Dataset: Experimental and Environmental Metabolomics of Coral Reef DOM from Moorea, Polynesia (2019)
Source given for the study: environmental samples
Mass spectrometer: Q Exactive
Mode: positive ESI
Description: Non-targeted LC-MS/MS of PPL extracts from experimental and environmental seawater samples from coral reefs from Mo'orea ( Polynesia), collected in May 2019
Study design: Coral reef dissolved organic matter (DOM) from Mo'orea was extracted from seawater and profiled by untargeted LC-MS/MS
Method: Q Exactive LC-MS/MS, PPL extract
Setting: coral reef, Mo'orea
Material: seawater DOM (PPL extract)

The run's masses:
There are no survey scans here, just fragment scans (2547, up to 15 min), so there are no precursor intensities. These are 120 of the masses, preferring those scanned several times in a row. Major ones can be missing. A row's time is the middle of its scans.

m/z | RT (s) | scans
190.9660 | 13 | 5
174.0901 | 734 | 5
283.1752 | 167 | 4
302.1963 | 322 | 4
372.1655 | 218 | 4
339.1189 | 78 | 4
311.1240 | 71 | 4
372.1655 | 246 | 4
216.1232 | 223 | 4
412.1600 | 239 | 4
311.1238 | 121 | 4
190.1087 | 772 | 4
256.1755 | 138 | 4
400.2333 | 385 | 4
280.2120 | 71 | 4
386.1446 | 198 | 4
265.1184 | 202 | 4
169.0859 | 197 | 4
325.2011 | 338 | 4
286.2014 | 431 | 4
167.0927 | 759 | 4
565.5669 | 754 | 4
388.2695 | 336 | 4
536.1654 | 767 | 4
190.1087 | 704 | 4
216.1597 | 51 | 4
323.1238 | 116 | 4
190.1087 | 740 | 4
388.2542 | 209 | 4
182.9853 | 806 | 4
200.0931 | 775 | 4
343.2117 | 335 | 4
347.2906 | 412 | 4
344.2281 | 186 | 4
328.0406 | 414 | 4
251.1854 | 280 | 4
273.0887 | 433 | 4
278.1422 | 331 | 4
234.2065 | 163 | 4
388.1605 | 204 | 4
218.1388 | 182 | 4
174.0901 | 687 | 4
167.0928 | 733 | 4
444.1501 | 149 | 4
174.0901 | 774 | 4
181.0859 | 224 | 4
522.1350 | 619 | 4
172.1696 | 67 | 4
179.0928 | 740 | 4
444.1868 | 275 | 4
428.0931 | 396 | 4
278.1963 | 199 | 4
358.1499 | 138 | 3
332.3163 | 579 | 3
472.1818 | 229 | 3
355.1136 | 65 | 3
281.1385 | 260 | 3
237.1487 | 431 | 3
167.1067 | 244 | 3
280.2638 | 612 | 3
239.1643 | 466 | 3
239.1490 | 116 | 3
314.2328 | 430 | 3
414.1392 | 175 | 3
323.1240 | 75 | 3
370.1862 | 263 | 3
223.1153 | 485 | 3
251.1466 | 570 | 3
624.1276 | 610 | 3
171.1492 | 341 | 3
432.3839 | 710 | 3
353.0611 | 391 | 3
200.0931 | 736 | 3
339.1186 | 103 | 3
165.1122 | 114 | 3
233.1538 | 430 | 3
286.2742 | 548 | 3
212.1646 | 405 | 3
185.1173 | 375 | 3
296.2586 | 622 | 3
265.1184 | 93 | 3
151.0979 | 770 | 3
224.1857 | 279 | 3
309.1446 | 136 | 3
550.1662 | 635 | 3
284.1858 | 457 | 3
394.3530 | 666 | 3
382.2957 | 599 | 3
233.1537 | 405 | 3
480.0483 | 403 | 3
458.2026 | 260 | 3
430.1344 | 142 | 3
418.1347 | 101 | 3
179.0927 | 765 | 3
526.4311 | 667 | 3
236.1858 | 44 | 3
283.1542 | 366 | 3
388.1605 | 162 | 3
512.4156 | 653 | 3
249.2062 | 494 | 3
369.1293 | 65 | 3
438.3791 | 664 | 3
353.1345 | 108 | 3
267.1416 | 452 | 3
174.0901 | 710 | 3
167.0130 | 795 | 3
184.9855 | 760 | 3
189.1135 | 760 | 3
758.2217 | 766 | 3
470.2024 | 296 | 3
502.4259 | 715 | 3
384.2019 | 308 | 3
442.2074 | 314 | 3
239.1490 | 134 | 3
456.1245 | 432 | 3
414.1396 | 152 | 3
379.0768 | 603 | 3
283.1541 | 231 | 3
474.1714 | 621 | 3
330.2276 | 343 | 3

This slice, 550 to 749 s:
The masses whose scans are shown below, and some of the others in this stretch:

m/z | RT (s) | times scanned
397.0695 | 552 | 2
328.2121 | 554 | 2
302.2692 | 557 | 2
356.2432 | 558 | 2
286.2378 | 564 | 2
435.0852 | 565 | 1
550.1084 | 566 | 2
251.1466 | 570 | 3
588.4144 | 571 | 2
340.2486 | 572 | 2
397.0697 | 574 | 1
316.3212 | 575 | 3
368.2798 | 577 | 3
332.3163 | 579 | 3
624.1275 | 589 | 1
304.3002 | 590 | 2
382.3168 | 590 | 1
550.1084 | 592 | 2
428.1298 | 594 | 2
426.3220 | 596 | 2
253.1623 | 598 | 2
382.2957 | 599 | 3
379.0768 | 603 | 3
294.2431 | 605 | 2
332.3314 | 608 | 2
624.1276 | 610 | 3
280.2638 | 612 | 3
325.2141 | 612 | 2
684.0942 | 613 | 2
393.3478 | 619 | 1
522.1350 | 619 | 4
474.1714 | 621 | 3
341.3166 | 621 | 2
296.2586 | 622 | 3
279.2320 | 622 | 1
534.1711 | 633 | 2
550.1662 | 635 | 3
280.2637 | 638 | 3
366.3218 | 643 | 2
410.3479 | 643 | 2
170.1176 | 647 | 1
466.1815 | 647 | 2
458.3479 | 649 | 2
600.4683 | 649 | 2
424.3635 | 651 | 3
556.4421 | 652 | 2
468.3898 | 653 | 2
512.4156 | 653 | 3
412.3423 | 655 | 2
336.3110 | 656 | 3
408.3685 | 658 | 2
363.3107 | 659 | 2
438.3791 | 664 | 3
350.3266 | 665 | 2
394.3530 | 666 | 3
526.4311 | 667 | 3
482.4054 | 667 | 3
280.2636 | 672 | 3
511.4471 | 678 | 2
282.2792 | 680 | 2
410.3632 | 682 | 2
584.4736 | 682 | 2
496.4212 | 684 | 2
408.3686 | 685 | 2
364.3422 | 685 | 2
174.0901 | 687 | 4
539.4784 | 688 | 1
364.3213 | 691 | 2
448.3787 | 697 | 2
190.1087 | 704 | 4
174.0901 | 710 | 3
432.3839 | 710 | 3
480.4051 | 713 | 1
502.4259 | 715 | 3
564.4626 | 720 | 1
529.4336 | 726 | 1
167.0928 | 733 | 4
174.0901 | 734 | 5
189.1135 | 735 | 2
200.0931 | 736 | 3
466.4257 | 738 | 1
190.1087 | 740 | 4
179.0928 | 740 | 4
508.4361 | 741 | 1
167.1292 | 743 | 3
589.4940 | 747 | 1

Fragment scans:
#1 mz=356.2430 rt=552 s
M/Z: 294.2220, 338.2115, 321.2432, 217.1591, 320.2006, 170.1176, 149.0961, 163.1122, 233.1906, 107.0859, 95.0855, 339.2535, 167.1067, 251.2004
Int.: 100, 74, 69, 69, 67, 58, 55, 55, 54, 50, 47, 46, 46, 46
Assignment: Ion formula C19H34NO5+; adduct and structure open. This scan alone may not settle the call. Confidence 0.96.
Peaks:
- 251.2004 C16H27O2+ (loss of C3H7NO3)
- 233.1906 C16H25O+ (loss of C3H9NO4)
- 170.1176 C9H16NO2+ (loss of C10H18O3)
- 167.1067 C10H15O2+ (loss of C9H19NO3)
- 163.1122 C11H15O+ (loss of C8H19NO4)
- 149.0961 C10H13O+
- 107.0859 C8H11+
- 95.0855 C7H11+

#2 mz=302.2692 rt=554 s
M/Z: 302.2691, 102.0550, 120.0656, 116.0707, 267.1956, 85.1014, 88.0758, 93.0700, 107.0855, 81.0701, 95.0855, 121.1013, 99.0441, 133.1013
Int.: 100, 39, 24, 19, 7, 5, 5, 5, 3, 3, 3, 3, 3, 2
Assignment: Tentatively CCCCCCCCCCCCCNC(C(=O)O)C(C)O or a related isomer (C17H35NO3, [M+H]+). Confidence 0.69.
Ranked candidates for C17H35NO3 [M+H]+:
- CCCCCCCCCCCCCNC(C(=O)O)C(C)O 0.35
- other 0.65
Peaks:
- 302.2691 C17H36NO3+ (precursor)
- 133.1013 C10H13+
- 121.1013 C9H13+
- 120.0656 C4H10NO3+ (loss of C13H26)
- 116.0707 C5H10NO2+ (loss of C12H26O)
- 107.0855 C8H11+
- 102.0550 C4H8NO2+
- 99.0441 C5H7O2+
- 95.0855 C7H11+
- 93.0700 C7H9+
- 88.0758 C4H10NO+
- 85.1014 C6H13+
- 81.0701 C6H9+

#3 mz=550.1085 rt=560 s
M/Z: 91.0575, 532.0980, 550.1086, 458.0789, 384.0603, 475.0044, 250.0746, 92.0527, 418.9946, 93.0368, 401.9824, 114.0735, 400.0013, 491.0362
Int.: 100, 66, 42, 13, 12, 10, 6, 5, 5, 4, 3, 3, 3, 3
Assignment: Losses from the precursor: H2O to 532.0980. Formula candidates: C28H25NO7PS+ 0.10.

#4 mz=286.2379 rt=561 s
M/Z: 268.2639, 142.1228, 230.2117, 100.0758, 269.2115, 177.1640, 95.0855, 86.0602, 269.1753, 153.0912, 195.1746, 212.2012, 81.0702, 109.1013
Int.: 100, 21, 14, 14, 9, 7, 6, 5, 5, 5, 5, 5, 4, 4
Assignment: Ion formula C16H32NO3+; adduct and structure open.

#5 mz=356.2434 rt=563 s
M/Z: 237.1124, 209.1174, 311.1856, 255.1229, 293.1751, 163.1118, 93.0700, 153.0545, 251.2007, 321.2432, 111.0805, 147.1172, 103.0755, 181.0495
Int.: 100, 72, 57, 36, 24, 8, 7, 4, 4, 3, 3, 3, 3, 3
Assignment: Likely formula C19H30O5 ([M+NH4]+, ion C19H34NO5+). Confidence 0.85.
Peaks:
- 311.1856 C17H27O5+ (loss of C2H7N)
- 293.1751 C17H25O4+
- 255.1229 C13H19O5+ (loss of C6H15N)
- 209.1174 C12H17O3+ (loss of C7H17NO2)
- 163.1118 C11H15O+ (loss of C8H19NO4)
- 153.0545 C8H9O3+
- 93.0700 C7H9+

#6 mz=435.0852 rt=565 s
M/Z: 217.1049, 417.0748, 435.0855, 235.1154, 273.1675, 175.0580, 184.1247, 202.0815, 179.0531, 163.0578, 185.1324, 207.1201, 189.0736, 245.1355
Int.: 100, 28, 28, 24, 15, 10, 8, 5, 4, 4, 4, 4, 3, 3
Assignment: Losses from the precursor: H2O to 417.0748. Formula candidates: C21H24O4PS2+ 0.55; C19H19N2O8S+ 0.44. Under C21H24O4PS2+: peaks explained: 417.0748 C21H22O3PS2+, 235.1154 C14H19OS+, 217.1049 C14H17S+, 175.0580 C11H11S+.

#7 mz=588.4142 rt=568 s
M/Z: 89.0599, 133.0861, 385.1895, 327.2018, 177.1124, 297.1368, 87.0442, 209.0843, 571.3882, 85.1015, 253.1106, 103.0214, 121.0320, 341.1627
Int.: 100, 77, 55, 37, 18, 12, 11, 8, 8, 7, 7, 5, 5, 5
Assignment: Best ion formula, uncertain: C28H62NO9S+. Confidence 0.64.
Peaks:
- 571.3882 C28H59O9S+ (loss of NH3)
- 327.2018 C14H31O8+
- 297.1368 C12H25O6S+
- 253.1106 C10H21O5S+
- 209.0843 C8H17O4S+
- 177.1124 C8H17O4+
- 133.0861 C6H13O3+
- 121.0320 C4H9O2S+
- 103.0214 C4H7OS+
- 89.0599 C4H9O2+
- 87.0442 C4H7O2+
- 85.1015 C6H13+

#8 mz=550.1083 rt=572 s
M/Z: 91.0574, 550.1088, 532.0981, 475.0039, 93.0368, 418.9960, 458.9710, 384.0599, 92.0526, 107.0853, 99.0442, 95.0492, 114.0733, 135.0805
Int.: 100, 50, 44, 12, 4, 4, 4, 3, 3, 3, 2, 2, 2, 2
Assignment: Losses from the precursor: H2O to 532.0981. Formula candidates: C17H28NO17S+ 0.13.

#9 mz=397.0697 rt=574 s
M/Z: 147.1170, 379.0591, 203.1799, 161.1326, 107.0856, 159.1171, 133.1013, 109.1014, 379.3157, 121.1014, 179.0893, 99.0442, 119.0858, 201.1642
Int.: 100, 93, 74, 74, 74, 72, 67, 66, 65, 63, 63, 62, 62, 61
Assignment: Losses from the precursor: H2O to 379.0591. By mass alone: 161.1326 C12H17+, 159.1171 C12H15+, 147.1170 C11H15+, 133.1013 C10H13+, 121.1014 C9H13+, 119.0858 C9H11+, 109.1014 C8H13+, 107.0856 C8H11+, 99.0442 C5H7O2+.

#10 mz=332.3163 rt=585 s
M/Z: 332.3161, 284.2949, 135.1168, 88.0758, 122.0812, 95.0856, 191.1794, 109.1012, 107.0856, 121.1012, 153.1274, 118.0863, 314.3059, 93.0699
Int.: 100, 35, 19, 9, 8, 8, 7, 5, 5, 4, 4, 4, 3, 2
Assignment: Best ion formula, uncertain: C19H42NO3+. This scan alone may not settle the call. Confidence 0.69.
Peaks:
- 332.3161 C19H42NO3+ (precursor)
- 314.3059 C19H40NO2+ (loss of H2O)
- 284.2949 C18H38NO+ (loss of CH4O2)
- 153.1274 C10H17O+
- 135.1168 C10H15+
- 122.0812 C4H12NO3+
- 121.1012 C9H13+
- 118.0863 C5H12NO2+
- 109.1012 C8H13+
- 107.0856 C8H11+
- 95.0856 C7H11+
- 93.0699 C7H9+
- 88.0758 C4H10NO+

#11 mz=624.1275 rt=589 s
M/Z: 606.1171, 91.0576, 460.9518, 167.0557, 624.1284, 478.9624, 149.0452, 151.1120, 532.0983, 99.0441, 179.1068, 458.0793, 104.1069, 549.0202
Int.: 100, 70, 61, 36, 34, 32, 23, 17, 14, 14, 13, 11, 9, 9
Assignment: Losses from the precursor: H2O to 606.1171. By mass alone: 151.1120 C10H15O+, 104.1069 C5H14NO+, 99.0441 C5H7O2+.

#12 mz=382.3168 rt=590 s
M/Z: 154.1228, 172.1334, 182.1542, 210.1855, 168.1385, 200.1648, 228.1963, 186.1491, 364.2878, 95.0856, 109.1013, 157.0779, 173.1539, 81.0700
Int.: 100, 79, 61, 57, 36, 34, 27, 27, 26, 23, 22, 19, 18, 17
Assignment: Best ion formula, uncertain: C19H44NO6+. This scan alone may not settle the call. Confidence 0.87.
Peaks:
- 210.1855 C13H24NO+
- 200.1648 C11H22NO2+
- 186.1491 C10H20NO2+
- 182.1542 C11H20NO+
- 173.1539 C10H21O2+
- 172.1334 C9H18NO2+
- 168.1385 C10H18NO+
- 154.1228 C9H16NO+
- 109.1013 C8H13+
- 95.0856 C7H11+
- 81.0700 C6H9+

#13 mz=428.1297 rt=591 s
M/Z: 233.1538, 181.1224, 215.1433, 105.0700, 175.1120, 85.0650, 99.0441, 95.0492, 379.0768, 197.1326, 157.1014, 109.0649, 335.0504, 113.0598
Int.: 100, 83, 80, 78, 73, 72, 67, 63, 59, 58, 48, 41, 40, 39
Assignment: Formula candidates: C17H22N3O10+ 0.80. If right, neutral C17H21N3O10, [M+H]+. Under C17H22N3O10+: peaks explained: 379.0768 C16H15N2O9+, 335.0504 C14H11N2O8+, 233.1538 C15H21O2+, 215.1433 C15H19O+, 197.1326 C15H17+, 181.1224 C11H17O2+, 175.1120 C12H15O+, 157.1014 C12H13+, 113.0598 C6H9O2+, 109.0649 C7H9O+, 105.0700 C8H9+, 99.0441 C5H7O2+, 95.0492 C6H7O+, 85.0650 C5H9O+.

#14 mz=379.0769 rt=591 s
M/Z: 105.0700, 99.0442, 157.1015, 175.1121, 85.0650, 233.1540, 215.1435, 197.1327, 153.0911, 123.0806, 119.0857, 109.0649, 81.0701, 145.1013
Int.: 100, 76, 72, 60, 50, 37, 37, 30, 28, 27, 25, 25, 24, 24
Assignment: By mass alone: 157.1015 C12H13+, 153.0911 C9H13O2+, 145.1013 C11H13+, 123.0806 C8H11O+, 119.0857 C9H11+, 109.0649 C7H9O+, 105.0700 C8H9+, 99.0442 C5H7O2+, 85.0650 C5H9O+, 81.0701 C6H9+. Formula candidates: C16H20BrN4O2+ 0.29.

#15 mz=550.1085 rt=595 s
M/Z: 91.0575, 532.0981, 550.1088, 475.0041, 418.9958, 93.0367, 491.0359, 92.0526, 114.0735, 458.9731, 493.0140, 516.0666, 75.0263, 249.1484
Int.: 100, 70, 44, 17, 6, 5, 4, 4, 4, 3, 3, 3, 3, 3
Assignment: Losses from the precursor: H2O to 532.0981.

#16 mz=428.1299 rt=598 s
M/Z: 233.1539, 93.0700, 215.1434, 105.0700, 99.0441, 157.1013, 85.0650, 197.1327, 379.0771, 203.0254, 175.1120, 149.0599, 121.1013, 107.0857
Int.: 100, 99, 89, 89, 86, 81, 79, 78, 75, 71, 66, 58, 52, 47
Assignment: By mass alone: 157.1013 C12H13+, 121.1013 C9H13+, 107.0857 C8H11+, 105.0700 C8H9+, 99.0441 C5H7O2+, 93.0700 C7H9+, 85.0650 C5H9O+.

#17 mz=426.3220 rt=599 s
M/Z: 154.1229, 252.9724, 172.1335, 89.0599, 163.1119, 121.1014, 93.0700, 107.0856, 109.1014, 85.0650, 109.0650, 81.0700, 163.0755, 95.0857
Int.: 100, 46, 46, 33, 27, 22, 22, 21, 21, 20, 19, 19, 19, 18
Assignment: Best ion formula, uncertain: C24H44NO5+. This scan alone may not settle the call. Confidence 0.85.
Peaks:
- 172.1335 C9H18NO2+
- 163.1119 C11H15O+
- 163.0755 C10H11O2+
- 154.1229 C9H16NO+
- 121.1014 C9H13+
- 109.1014 C8H13+
- 109.0650 C7H9O+
- 107.0856 C8H11+
- 95.0857 C7H11+
- 93.0700 C7H9+
- 85.0650 C5H9O+
- 81.0700 C6H9+

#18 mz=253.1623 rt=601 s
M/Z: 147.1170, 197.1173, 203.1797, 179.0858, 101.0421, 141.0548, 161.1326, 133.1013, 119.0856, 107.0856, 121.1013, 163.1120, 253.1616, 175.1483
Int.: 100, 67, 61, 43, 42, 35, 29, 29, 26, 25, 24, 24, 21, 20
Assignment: Best ion formula, uncertain: C15H25OS+. This scan alone may not settle the call. Confidence 0.74.
Peaks:
- 253.1616 C15H25OS+ (precursor)
- 203.1797 C15H23+ (loss of H2OS)
- 175.1483 C13H19+ (loss of C2H6OS)
- 163.1120 C11H15O+ (loss of C4H10S)
- 161.1326 C12H17+ (loss of C3H8OS)
- 147.1170 C11H15+ (loss of C4H10OS)
- 133.1013 C10H13+ (loss of C5H12OS)
- 121.1013 C9H13+ (loss of C6H12OS)
- 119.0856 C9H11+ (loss of C6H14OS)
- 107.0856 C8H11+ (loss of C7H14OS)
- 101.0421 C5H9S+ (loss of C10H16O)

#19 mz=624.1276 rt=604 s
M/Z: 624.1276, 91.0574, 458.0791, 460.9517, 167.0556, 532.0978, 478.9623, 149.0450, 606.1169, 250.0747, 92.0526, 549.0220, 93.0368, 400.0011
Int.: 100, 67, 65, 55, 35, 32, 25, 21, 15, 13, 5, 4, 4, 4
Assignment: Losses from the precursor: H2O to 606.1169. By mass alone: 149.0450 C5H9O5+.

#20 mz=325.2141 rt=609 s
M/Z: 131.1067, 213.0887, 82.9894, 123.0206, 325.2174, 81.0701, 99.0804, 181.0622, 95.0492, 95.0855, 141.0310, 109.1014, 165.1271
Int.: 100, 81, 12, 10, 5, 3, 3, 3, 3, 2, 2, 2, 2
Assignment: Best ion formula, uncertain: C15H34O5P+. Confidence 0.78.
Peaks:
- 325.2174 C15H34O5P+ (precursor)
- 213.0887 C7H18O5P+ (loss of C8H16)
- 131.1067 C7H15O2+ (loss of C8H19O3P)
- 123.0206 C3H8O3P+
- 82.9894 H4O3P+

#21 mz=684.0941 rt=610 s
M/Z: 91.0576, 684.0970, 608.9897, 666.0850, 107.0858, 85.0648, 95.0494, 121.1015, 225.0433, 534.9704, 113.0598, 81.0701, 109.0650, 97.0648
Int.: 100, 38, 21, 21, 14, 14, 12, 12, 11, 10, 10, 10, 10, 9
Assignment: Losses from the precursor: H2O to 666.0850. By mass alone: 121.1015 C9H13+, 113.0598 C6H9O2+, 109.0650 C7H9O+, 107.0858 C8H11+, 97.0648 C6H9O+, 95.0494 C6H7O+, 85.0648 C5H9O+, 81.0701 C6H9+.

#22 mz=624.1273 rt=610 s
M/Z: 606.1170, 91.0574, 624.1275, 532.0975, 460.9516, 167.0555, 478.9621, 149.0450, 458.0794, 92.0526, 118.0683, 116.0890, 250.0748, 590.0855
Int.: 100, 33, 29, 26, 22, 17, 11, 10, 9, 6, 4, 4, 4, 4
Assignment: Best formula C28H20F3N7O5S as [M+H]+; not identified further.
Peaks:
- 624.1275 C28H21F3N7O5S+ (precursor)
- 606.1170 C28H19F3N7O4S+ (loss of H2O)
- 532.0975 C25H13F3N7O4+ (loss of C3H8OS)
- 92.0526 C3H10NS+
- 91.0574 C4H11S+

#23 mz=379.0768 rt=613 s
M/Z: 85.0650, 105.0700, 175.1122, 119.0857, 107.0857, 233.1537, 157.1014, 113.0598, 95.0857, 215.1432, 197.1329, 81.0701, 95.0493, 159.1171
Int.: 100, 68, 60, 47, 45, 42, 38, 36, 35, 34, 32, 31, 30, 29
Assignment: By mass alone: 159.1171 C12H15+, 157.1014 C12H13+, 119.0857 C9H11+, 113.0598 C6H9O2+, 107.0857 C8H11+, 105.0700 C8H9+, 95.0857 C7H11+, 95.0493 C6H7O+, 85.0650 C5H9O+, 81.0701 C6H9+. Formula candidates: C16H20BrN4O2+ 0.33; C16H15N2O9+ 0.19; C19H20ClO4S+ 0.12.

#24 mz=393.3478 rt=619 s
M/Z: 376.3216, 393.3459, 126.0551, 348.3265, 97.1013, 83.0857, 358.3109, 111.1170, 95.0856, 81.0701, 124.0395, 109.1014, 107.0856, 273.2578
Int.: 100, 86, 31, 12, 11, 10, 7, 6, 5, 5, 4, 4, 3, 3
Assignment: Ion formula C24H45N2O2+; adduct and structure open. Confidence 1.00.
Peaks:
- 393.3459 C24H45N2O2+ (precursor)
- 376.3216 C24H42NO2+ (loss of NH3)
- 358.3109 C24H40NO+ (loss of H2O + NH3)
- 348.3265 C23H42NO+ (loss of CH3NO)
- 126.0551 C6H8NO2+
- 124.0395 C6H6NO2+
- 111.1170 C8H15+
- 97.1013 C7H13+
- 95.0856 C7H11+
- 83.0857 C6H11+
- 81.0701 C6H9+

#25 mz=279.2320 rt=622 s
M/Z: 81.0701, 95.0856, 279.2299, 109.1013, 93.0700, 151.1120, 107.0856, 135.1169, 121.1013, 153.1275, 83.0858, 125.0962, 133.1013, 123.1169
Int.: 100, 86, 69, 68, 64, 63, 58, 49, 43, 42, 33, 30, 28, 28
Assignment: Level 3: C18H30O2 | [M+H]+ | FA 18:3 or isomer.
Peaks:
- 279.2299 C18H31O2+ (precursor)
- 151.1120 C10H15O+ (loss of C8H16O)
- 135.1169 C10H15+ (loss of C8H16O2)
- 133.1013 C10H13+ (loss of C8H18O2)
- 123.1169 C9H15+ (loss of C9H16O2)
- 121.1013 C9H13+ (loss of C9H18O2)
- 109.1013 C8H13+ (loss of C10H18O2)
- 107.0856 C8H11+ (loss of C10H20O2)
- 95.0856 C7H11+ (loss of C11H20O2)
- 93.0700 C7H9+ (loss of C11H22O2)
- 83.0858 C6H11+ (loss of C12H20O2)
- 81.0701 C6H9+ (loss of C12H22O2)

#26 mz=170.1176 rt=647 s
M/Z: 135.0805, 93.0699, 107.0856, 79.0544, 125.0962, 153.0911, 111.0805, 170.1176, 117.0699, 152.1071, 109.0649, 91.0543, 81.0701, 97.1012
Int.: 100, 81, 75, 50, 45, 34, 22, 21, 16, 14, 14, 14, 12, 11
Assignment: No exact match. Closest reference: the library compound, NCC1(CC(=O)O)CC2CCCC21 ([M+H]+ 184.1332), shifted by -14.0157 (-CH2). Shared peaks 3, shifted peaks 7. Formula C9H15NO2, [M+H]+. The link is tentative.
Peaks:
- 170.1176 C9H16NO2+ (precursor)
- 153.0911 C9H13O2+ (loss of NH3)
- 152.1071 C9H14NO+ (loss of H2O)
- 135.0805 C9H11O+ (loss of H2O + NH3)
- 125.0962 C8H13O+ (loss of CH3NO)
- 117.0699 C9H9+ (loss of 2 H2O + NH3)
- 111.0805 C7H11O+ (loss of C2H5NO)
- 107.0856 C8H11+ (loss of CH5NO2)
- 93.0699 C7H9+ (loss of C2H7NO2)
- 91.0543 C7H7+
- 81.0701 C6H9+ (loss of C3H7NO2)
- 79.0544 C6H7+ (loss of C3H9NO2)

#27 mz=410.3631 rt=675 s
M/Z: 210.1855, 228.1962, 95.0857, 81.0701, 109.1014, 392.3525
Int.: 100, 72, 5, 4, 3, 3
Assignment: Ion formula C25H48NO3+; adduct and structure open. Confidence 0.99.
Peaks:
- 228.1962 C13H26NO2+ (loss of C12H22O)
- 210.1855 C13H24NO+
- 95.0857 C7H11+
- 81.0701 C6H9+

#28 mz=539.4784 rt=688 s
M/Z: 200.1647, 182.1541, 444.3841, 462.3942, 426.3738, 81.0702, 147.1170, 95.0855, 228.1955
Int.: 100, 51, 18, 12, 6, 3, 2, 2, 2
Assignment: Ion formula C32H63N2O4+; adduct and structure open. Confidence 0.93.
Peaks:
- 462.3942 C29H52NO3+
- 444.3841 C29H50NO2+
- 426.3738 C29H48NO+
- 200.1647 C11H22NO2+
- 182.1541 C11H20NO+

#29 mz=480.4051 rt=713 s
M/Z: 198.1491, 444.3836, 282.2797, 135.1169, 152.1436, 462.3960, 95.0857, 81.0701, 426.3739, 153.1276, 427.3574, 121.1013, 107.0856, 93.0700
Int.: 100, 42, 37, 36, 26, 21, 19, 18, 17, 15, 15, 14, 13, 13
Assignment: Ion formula C29H54NO4+; adduct and structure open. Confidence 0.95.
Peaks:
- 462.3960 C29H52NO3+ (loss of H2O)
- 444.3836 C29H50NO2+ (loss of 2 H2O)
- 427.3574 C29H47O2+ (loss of 2 H2O + NH3)
- 426.3739 C29H48NO+ (loss of 3 H2O)
- 282.2797 C18H36NO+ (loss of C11H18O3)
- 198.1491 C11H20NO2+
- 153.1276 C10H17O+
- 152.1436 C10H18N+
- 135.1169 C10H15+
- 121.1013 C9H13+
- 107.0856 C8H11+
- 95.0857 C7H11+
- 93.0700 C7H9+
- 81.0701 C6H9+

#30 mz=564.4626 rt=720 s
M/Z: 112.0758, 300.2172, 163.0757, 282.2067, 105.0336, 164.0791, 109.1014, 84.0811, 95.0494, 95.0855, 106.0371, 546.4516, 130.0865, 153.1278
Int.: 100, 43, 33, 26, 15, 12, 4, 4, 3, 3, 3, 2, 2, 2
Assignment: Ion formula C34H62NO5+; adduct and structure open. Confidence 0.90.
Peaks:
- 300.2172 C16H30NO4+
- 282.2067 C16H28NO3+
- 163.0757 C10H11O2+
- 112.0758 C6H10NO+
- 105.0336 C7H5O+

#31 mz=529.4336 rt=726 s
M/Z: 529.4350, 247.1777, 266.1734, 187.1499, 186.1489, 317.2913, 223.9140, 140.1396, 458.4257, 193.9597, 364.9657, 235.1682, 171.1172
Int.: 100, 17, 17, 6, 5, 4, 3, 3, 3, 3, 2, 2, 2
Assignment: Likely formula C31H58N2O3 ([M+Na]+, ion C31H58N2NaO3+). This ion alone may not settle the call. Confidence 0.76.
Peaks:
- 529.4350 C31H58N2NaO3+ (precursor)
- 266.1734 C13H25NNaO3+
- 247.1777 C13H24N2NaO+
- 186.1489 C10H20NO2+
- 171.1172 C13H15+

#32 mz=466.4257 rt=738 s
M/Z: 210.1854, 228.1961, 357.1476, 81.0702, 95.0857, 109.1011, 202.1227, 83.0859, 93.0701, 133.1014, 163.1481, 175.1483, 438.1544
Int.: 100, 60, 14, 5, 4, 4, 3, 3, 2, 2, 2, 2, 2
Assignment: Likely formula C29H55NO3 ([M+H]+, ion C29H56NO3+). Confidence 0.76. Class: Fatty Acyls.
Peaks:
- 228.1961 C13H26NO2+
- 210.1854 C13H24NO+
- 109.1011 C8H13+
- 95.0857 C7H11+
- 81.0702 C6H9+

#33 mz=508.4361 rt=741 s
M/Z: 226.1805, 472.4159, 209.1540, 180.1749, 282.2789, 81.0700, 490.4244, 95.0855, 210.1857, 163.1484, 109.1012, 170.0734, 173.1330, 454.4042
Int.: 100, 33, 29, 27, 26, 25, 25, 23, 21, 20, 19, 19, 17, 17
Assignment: Best ion formula, uncertain: C31H58NO4+. Confidence 0.86.
Peaks:
- 472.4159 C31H54NO2+ (loss of 2 H2O)
- 454.4042 C31H52NO+ (loss of 3 H2O)
- 282.2789 C18H36NO+
- 226.1805 C13H24NO2+
- 210.1857 C13H24NO+
- 209.1540 C13H21O2+
- 180.1749 C12H22N+
- 173.1330 C13H17+
- 170.0734 C12H10O+•
- 163.1484 C12H19+
- 109.1012 C8H13+
- 95.0855 C7H11+
- 81.0700 C6H9+

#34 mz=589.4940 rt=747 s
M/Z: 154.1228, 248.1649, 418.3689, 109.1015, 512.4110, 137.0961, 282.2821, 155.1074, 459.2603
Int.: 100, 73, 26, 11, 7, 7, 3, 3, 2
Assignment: Ion formula C36H65N2O4+; adduct and structure open. This ion alone may not settle the call. Confidence 0.90.
Peaks:
- 512.4110 C33H54NO3+
- 418.3689 C27H48NO2+ (loss of C9H17NO2)
- 248.1649 C15H22NO2+
- 154.1228 C9H16NO+
- 137.0961 C9H13O+
- 109.1015 C8H13+

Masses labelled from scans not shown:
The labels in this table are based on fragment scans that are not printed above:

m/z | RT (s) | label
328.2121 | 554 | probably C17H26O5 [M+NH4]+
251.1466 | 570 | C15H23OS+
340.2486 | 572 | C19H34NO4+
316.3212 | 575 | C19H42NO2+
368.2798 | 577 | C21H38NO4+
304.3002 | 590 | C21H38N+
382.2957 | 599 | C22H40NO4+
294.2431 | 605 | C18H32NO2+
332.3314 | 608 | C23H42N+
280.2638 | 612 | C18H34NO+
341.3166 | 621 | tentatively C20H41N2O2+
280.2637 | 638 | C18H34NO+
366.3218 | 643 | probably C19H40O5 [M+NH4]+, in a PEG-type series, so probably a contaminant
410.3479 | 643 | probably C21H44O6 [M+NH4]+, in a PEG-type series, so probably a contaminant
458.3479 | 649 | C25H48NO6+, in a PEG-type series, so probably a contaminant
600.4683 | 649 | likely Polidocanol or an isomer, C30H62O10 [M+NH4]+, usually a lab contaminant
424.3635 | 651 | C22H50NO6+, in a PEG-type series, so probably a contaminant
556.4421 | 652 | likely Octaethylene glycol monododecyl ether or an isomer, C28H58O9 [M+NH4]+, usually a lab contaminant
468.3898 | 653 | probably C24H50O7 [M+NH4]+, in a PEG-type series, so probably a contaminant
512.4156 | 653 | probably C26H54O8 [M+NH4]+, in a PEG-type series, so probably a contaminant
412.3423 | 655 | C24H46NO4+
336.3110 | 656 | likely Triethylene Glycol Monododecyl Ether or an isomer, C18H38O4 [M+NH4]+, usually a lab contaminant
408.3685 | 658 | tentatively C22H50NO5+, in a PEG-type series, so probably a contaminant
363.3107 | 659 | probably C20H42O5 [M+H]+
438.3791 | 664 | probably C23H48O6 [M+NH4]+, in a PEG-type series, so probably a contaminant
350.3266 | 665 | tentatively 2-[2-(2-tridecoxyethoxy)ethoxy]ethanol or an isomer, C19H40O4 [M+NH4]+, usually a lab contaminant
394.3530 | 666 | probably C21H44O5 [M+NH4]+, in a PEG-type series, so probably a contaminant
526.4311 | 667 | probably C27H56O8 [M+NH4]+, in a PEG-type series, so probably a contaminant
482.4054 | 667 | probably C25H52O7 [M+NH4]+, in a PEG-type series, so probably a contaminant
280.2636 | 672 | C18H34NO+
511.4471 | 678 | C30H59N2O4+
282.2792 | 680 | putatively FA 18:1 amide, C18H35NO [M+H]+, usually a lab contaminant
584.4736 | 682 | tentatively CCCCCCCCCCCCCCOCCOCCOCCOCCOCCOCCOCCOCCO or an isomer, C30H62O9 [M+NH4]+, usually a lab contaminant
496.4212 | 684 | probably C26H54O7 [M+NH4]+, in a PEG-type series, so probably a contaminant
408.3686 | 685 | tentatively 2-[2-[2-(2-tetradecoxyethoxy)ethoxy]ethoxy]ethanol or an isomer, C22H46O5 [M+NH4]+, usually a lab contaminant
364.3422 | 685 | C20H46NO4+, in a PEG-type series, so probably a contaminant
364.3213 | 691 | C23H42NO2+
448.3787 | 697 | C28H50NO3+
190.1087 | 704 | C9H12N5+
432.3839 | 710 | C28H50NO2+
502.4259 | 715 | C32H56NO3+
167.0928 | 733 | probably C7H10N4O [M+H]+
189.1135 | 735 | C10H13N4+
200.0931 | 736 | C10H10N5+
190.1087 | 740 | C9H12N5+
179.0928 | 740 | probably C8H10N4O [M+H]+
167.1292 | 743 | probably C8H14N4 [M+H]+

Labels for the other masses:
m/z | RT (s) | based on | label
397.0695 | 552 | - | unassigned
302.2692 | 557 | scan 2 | tentatively CCCCCCCCCCCCCNC(C(=O)O)C(C)O or an isomer, C17H35NO3 [M+H]+
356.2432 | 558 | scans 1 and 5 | probably C19H30O5 [M+NH4]+
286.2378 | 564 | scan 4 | probably C16H32NO3+
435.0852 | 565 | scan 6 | unassigned
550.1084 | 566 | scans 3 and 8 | unassigned
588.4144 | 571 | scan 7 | tentatively C28H62NO9S+
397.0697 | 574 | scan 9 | unassigned
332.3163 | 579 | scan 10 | tentatively C19H42NO3+
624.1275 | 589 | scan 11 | unassigned
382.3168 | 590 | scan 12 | tentatively C19H44NO6+
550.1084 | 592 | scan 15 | unassigned
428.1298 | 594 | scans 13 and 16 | unassigned
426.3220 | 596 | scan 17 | tentatively C24H44NO5+
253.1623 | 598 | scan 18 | tentatively C15H25OS+
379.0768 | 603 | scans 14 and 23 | unassigned
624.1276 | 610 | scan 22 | probably C28H20F3N7O5S [M+H]+
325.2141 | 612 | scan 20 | tentatively C15H34O5P+
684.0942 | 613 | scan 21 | unassigned
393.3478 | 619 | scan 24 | C24H45N2O2+
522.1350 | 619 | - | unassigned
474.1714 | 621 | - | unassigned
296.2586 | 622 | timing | probably [M+NH4]+ of the molecule that gives 279.2320 (tentatively FA 18:3 or an isomer)
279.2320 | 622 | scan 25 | tentatively FA 18:3 or an isomer, C18H30O2 [M+H]+
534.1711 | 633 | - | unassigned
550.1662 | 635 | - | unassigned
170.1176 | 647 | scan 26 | probably C9H15NO2 [M+H]+
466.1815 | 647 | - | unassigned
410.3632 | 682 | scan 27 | C25H48NO3+
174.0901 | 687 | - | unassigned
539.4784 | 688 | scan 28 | C32H63N2O4+
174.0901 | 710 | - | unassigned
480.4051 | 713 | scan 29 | C29H54NO4+
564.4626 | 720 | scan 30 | C34H62NO5+
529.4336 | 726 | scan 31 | probably C31H58N2O3 [M+Na]+
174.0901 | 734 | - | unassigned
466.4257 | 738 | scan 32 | probably C29H55NO3 [M+H]+
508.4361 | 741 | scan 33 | tentatively C31H58NO4+
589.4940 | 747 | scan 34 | probably C36H65N2O4+

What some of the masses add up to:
- At 622 s, 2 masses probably come from one molecule, tentatively FA 18:3 or an isomer (C18H30O2): 279.2320 [M+H]+ and 296.2586 [M+NH4]+.